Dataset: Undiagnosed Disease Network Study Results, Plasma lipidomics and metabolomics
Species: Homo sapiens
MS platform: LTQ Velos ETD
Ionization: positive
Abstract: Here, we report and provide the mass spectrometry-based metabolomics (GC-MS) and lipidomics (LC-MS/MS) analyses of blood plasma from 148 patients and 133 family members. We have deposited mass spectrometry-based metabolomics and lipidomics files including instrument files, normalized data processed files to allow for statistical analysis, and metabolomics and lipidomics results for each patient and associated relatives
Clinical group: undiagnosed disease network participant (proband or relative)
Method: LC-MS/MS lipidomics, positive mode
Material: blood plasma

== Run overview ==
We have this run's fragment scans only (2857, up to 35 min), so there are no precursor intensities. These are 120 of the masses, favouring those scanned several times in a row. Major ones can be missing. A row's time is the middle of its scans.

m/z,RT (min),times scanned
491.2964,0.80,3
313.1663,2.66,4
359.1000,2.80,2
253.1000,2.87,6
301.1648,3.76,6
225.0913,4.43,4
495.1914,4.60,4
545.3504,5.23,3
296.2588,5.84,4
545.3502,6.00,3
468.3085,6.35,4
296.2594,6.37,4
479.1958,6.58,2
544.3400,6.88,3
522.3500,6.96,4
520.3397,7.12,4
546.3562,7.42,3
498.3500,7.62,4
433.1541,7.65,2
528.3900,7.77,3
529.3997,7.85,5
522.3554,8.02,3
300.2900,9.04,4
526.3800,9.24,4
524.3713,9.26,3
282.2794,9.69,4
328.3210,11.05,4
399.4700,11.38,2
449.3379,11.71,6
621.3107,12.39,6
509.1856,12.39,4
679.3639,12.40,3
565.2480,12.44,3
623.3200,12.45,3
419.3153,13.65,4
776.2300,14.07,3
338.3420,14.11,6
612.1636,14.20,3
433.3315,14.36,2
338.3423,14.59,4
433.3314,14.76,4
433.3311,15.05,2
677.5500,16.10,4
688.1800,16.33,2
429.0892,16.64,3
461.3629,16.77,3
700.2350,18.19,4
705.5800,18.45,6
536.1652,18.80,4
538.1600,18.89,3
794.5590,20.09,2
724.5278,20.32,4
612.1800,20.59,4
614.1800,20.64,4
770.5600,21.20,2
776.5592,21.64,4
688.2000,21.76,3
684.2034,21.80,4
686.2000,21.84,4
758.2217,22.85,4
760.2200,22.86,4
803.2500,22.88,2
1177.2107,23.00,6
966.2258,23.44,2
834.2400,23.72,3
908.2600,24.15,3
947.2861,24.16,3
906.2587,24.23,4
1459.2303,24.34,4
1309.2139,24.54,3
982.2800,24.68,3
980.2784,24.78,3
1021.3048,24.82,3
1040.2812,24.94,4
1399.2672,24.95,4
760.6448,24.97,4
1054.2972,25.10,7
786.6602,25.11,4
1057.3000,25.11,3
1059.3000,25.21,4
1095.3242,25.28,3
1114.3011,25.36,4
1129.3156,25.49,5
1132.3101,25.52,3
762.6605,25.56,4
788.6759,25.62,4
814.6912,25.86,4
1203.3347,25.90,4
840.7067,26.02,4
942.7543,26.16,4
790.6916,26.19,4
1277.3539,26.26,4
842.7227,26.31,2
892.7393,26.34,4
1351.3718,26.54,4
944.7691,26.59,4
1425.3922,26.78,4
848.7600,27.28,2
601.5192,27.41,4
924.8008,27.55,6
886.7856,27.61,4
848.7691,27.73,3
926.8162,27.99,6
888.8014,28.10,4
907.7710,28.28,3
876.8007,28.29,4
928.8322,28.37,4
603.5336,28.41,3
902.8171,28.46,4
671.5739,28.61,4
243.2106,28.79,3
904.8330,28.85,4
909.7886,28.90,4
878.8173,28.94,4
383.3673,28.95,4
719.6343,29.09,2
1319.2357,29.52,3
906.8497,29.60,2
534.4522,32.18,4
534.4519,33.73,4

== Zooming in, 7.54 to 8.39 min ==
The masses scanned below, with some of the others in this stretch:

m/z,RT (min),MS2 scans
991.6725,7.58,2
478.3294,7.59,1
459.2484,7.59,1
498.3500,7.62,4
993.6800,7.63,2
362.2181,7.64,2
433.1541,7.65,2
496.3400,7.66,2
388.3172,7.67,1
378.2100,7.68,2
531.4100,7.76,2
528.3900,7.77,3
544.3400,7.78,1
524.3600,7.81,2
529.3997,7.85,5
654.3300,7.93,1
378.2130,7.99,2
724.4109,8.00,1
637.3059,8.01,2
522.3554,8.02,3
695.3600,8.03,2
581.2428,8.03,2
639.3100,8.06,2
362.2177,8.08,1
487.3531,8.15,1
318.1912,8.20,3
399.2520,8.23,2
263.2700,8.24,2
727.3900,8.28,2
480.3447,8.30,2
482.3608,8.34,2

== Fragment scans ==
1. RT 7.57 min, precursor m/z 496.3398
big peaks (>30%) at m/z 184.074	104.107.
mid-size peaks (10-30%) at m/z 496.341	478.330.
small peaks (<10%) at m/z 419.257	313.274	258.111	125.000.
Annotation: Level 3: LPC 16:0 | C24H50NO7P | [M+H]+.
Peak formulas, by exact mass: 104.107 = C5H14NO+ | 184.074 = C5H15NO4P+ | 478.330 = C24H49NO6P+ loss of H2O | 496.341 = precursor

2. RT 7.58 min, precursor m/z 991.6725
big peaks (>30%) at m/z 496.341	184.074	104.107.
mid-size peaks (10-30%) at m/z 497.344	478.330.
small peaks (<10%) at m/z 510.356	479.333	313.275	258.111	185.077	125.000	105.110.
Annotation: Elutes with scan 1, and together they fit one molecule, C24H50NO7P, as [M+H]+ there and [2M+H]+ here. That would make the ion C48H101N2O14P2+.
Peak formulas, by exact mass: 104.107 = C5H14NO+ | 184.074 = C5H15NO4P+

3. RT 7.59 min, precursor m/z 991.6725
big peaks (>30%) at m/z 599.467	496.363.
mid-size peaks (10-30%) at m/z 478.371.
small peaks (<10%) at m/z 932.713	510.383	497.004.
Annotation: Elutes with scan 1, and the two masses fit one molecule, C24H50NO7P, as [M+H]+ there and [2M+H]+ here. The ion is then C48H101N2O14P2+.
Peak formulas, by exact mass: 496.363 = C28H50NO6+ | 510.383 = C26H58NO4P2+

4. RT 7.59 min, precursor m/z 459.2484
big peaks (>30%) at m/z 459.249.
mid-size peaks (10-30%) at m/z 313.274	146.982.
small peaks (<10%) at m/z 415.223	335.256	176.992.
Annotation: [M+Na]+ of C21H41O7P; a weak lead is C=COP(=O)(O)OCC(O)COC(=O)CCCCCCCCCCCCCCC or something close to it. (p = 0.51). Likely class: Glycerophospholipids.
Peak formulas, by exact mass: 146.982 = C2H5NaO4P+ | 313.274 = C19H37O3+ | 459.249 = precursor
Chance of each structure for C21H41O7P [M+Na]+: C=COP(=O)(O)OCC(O)COC(=O)CCCCCCCCCCCCCCC 25% | CCCCCCCCCCCCCCCC(=O)OCC(O)COP1(=O)OCCO1 (in silico) 10% | not listed 65%

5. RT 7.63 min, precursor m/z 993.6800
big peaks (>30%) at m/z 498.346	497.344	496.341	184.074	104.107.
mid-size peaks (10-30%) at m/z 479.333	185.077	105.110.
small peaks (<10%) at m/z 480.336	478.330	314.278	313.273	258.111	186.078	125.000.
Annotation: Best ion formula, uncertain: C48H101N2O14P2+. The selected precursor is its M+2 isotope peak. (p = 0.78)

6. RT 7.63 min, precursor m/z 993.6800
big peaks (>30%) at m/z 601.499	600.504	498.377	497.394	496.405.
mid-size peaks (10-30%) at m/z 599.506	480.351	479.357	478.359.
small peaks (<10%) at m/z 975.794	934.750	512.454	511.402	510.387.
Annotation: Best ion formula, uncertain: C48H101N2O14P2+. The selected precursor is its M+2 isotope peak. (p = 0.80)

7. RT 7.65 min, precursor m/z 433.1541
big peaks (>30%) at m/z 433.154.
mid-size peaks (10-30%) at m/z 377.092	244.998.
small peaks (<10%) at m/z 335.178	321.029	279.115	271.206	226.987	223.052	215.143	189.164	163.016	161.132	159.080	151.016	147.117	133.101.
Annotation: Precursor loses C4H8 to 377.092. Fragments with one fitting formula: 161.132 C12H17+, 147.117 C11H15+. Ranked ion formulas (unconfirmed): C24H27NaO4P+ 0.13. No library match.

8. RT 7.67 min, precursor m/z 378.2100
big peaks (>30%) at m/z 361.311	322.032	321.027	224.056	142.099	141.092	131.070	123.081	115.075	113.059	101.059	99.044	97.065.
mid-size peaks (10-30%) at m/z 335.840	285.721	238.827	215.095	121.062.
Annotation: Fragments with one fitting formula: 141.092 C8H13O2+, 131.070 C6H11O3+, 123.081 C8H11O+, 99.044 C5H7O2+, 97.065 C6H9O+. No confident formula. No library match.

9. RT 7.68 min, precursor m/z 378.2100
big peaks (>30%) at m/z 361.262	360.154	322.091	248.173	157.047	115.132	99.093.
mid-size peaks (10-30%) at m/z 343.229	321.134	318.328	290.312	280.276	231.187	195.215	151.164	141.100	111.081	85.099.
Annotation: Fragments with one fitting formula: 111.081 C7H11O+. No confident formula. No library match.

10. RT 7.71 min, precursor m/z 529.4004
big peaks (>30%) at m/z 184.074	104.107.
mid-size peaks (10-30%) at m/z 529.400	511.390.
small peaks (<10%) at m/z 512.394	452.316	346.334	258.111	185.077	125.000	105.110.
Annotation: Precursor loses H2O to 511.390. Fragments with one fitting formula: 104.107 C5H14NO+. No confident formula. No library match.

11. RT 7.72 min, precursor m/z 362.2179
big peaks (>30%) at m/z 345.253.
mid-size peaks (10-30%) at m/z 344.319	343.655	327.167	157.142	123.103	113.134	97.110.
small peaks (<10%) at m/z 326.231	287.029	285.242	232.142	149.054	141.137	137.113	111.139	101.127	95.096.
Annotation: Best ion formula, uncertain: C17H32NO7+. A better scan would help confirm this.

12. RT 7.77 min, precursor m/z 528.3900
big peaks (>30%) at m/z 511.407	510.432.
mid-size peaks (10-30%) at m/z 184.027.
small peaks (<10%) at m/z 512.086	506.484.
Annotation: Best ion formula, uncertain: C29H54NO7+. A better scan would help confirm this. Much of the strong signal is not assigned to this ion.

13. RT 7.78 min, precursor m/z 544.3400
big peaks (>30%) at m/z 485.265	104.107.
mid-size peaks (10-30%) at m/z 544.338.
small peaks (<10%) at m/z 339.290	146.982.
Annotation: Probably LPC 20:4, C28H50NO7P, as [M+H]+. (p = 0.87).
Peak formulas, by exact mass: 104.107 = C5H14NO+ | 485.265 = C25H42O7P+ loss of C3H9N | 544.338 = precursor

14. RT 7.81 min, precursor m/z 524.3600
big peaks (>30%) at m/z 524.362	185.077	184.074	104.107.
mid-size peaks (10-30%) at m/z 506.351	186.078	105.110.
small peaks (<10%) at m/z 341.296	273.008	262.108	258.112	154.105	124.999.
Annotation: Best ion formula, uncertain: C26H53NO7P+. The selected precursor is its M+2 isotope peak. (p = 0.79)

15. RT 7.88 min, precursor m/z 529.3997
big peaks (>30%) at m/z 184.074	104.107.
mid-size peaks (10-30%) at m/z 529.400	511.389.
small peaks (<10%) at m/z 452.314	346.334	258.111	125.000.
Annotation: Precursor loses H2O to 511.389. Ranked ion formulas (unconfirmed): C32H53N2O4+ 0.82; C25H58N2O7P+ 0.15. If right, neutral C32H52N2O4, [M+H]+. Under C32H53N2O4+: assigned ions: 511.389 C32H51N2O3+, 104.107 C5H14NO+. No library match.

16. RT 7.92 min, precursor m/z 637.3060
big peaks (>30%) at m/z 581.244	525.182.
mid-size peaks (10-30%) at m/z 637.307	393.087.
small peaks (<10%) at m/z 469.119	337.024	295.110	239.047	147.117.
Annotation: Best ion formula, uncertain: C33H51O8P2+. This ion alone may not settle the call. (p = 0.66).
Peak formulas, by exact mass: 337.024 = C11H15O8P2+ | 393.087 = C15H23O8P2+ | 469.119 = C21H27O8P2+ | 525.182 = C25H35O8P2+ | 581.244 = C29H43O8P2+ loss of C4H8 | 637.307 = precursor

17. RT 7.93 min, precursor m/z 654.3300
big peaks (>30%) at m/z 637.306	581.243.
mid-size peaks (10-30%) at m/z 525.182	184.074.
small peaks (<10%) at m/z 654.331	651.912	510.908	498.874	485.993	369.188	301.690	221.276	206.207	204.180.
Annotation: Best ion formula, uncertain: C33H54NO8P2+. (p = 0.58).
Peak formulas, by exact mass: 184.074 = C5H15NO4P+ | 525.182 = C25H35O8P2+ | 581.243 = C29H43O8P2+ loss of C4H11N | 637.306 = C33H51O8P2+ loss of NH3 | 654.331 = precursor
Chance of each structure for C33H50O8P2 [M+NH4]+: CC(C)(C)c1ccc(OP2(=O)OCC3(CO2)COP(=O)(Oc2ccc(C(C)(C)C)cc2C(C)(C)C)OC3)c(C(C)(C)C)c1 33% | not listed 67%

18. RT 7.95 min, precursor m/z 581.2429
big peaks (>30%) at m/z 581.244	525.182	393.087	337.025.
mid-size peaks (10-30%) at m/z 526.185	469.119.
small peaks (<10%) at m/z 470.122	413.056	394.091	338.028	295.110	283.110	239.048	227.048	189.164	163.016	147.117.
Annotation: Precursor loses C4H8 to 525.182. Fragments with one fitting formula: 147.117 C11H15+. No confident formula. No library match.

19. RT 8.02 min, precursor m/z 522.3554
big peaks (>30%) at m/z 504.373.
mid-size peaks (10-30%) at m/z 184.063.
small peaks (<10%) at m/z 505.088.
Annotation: Ion formula C26H53NO7P+; adduct and structure open. A better scan would help confirm this. Much of the strong signal is not assigned to this ion.

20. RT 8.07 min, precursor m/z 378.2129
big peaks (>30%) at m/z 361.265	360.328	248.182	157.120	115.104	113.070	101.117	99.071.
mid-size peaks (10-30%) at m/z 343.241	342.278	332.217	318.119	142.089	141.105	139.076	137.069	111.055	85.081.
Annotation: Best ion formula, uncertain: C17H32NO8+. A better scan would help confirm this.

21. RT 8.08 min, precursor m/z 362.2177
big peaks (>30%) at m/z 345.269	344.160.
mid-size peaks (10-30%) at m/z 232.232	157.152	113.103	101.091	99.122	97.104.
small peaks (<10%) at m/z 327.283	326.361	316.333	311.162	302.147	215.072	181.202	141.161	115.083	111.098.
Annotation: Ion formula C17H32NO7+; adduct and structure open. A better scan would help confirm this.

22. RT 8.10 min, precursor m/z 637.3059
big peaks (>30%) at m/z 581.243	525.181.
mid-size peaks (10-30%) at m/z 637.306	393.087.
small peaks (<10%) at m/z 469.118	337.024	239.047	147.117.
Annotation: Best ion formula, uncertain: C33H51O8P2+. This ion alone may not settle the call. (p = 0.68).
Peak formulas, by exact mass: 337.024 = C11H15O8P2+ | 393.087 = C15H23O8P2+ | 525.181 = C25H35O8P2+ | 581.243 = C29H43O8P2+ loss of C4H8 | 637.306 = precursor

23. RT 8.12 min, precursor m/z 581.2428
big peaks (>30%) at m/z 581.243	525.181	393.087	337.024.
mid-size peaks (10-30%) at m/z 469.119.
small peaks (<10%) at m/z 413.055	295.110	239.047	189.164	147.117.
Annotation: Precursor loses C4H8 to 525.181. Fragments with one fitting formula: 147.117 C11H15+. Ranked ion formulas (unconfirmed): C29H43O8P2+ 0.20. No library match.

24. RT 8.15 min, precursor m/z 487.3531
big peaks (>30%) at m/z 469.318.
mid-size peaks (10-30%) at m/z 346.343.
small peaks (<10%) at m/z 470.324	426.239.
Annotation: Best ion formula, uncertain: C29H47N2O4+. A better scan would help confirm this. (p = 0.88).
Peak formulas, by exact mass: 469.318 = C29H43NO4+•

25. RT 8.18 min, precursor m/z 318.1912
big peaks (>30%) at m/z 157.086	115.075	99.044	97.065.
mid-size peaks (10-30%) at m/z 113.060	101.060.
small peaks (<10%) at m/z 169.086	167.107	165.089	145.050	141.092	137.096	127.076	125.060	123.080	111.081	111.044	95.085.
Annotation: Likely formula C15H24O6 ([M+NH4]+, ion C15H28NO6+). (p = 0.88).
Peak formulas, by exact mass: 95.085 = C7H11+ | 97.065 = C6H9O+ | 99.044 = C5H7O2+ | 101.060 = C5H9O2+ | 111.044 = C6H7O2+ | 111.081 = C7H11O+ | 113.060 = C6H9O2+ | 115.075 = C6H11O2+ | 123.080 = C8H11O+ | 125.060 = C7H9O2+ | 137.096 = C9H13O+ | 141.092 = C8H13O2+ | 145.050 = C6H9O4+ | 157.086 = C8H13O3+ | 167.107 = C10H15O2+
Chance of each structure for C15H24O6 [M+NH4]+: CC=COC1C(C2COC(C)(C)O2)OC2OC(C)(C)OC21 11% | not listed 89%

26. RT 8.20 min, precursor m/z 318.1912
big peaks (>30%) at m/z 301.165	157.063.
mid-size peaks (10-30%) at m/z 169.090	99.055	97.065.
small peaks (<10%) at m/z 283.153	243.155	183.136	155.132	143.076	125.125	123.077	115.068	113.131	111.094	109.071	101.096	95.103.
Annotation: Likely formula C15H24O6 ([M+NH4]+, ion C15H28NO6+). A better scan would help confirm this. (p = 0.87).
Peak formulas, by exact mass: 97.065 = C6H9O+ | 101.096 = C6H13O+ | 283.153 = C15H23O5+ loss of H2O + NH3 | 301.165 = C15H25O6+ loss of NH3

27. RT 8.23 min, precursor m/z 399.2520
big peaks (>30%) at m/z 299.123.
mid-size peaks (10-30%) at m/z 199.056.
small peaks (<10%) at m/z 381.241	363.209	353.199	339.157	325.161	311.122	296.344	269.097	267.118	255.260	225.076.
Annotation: Ion formula C18H40O7P+; adduct and structure open. A better scan would help confirm this.

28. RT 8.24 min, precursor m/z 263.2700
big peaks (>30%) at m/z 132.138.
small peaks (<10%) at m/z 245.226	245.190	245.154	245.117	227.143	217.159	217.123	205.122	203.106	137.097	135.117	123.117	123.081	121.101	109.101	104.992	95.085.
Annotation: Best ion formula, uncertain: C14H35N2O2+. (p = 0.74).
Peak formulas, by exact mass: 109.101 = C8H13+ | 132.138 = C7H18NO+

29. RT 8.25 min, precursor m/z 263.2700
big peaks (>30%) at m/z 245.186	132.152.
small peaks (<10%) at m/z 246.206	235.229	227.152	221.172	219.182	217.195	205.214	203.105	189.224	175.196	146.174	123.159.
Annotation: Best ion formula, uncertain: C14H35N2O2+. A better scan would help confirm this. Much of the strong signal is not assigned to this ion.

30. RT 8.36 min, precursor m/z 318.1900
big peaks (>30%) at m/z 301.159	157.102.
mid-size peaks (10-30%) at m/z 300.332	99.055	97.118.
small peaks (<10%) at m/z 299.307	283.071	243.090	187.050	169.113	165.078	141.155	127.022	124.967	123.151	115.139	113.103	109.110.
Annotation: Best ion formula, uncertain: C15H28NO6+. A better scan would help confirm this.

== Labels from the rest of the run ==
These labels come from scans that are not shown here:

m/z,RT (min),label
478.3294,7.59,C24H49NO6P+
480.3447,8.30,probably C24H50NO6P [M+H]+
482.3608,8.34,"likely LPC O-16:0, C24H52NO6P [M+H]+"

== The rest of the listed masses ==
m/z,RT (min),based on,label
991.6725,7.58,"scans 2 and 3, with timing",probably [2M+H]+ of the molecule that gives 496.3400 (LPC 16:0)
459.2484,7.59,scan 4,"tentatively C=COP(=O)(O)OCC(O)COC(=O)CCCCCCCCCCCCCCC or an isomer, C21H41O7P [M+Na]+"
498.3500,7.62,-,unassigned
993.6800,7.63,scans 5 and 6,perhaps an isotope peak of C48H101N2O14P2+
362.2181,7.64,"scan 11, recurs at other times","tentatively C17H32NO7+ (perhaps background, or a peak's tail)"
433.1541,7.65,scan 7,unassigned
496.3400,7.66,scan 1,"LPC 16:0, C24H50NO7P [M+H]+"
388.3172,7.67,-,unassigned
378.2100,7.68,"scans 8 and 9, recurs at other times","unassigned (perhaps background, or a peak's tail)"
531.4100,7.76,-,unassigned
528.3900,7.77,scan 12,tentatively C29H54NO7+ (the spectrum may be mixed)
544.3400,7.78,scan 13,"likely LPC 20:4, C28H50NO7P [M+H]+"
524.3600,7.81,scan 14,perhaps an isotope peak of C26H53NO7P+
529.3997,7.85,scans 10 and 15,unassigned
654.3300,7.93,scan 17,tentatively C33H54NO8P2+
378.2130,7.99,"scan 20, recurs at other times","tentatively C17H32NO8+ (perhaps background, or a peak's tail)"
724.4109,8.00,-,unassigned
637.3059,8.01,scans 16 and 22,tentatively C33H51O8P2+
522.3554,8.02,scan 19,probably C26H53NO7P+ (the spectrum may be mixed)
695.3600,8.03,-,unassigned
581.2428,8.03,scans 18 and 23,unassigned
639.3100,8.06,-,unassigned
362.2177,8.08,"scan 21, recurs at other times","probably C17H32NO7+ (perhaps background, or a peak's tail)"
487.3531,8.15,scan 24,tentatively C29H47N2O4+
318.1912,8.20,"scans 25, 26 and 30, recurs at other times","probably C15H24O6 [M+NH4]+ (perhaps background, or a peak's tail)"
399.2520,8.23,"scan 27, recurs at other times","probably C18H40O7P+ (perhaps background, or a peak's tail)"
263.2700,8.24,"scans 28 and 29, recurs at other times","tentatively C14H35N2O2+ (perhaps background, or a peak's tail)"
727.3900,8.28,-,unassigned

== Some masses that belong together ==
- At 7.66 min, 2 masses probably come from one molecule, LPC 16:0 (C24H50NO7P): 496.3400 [M+H]+ and 991.6725 [2M+H]+.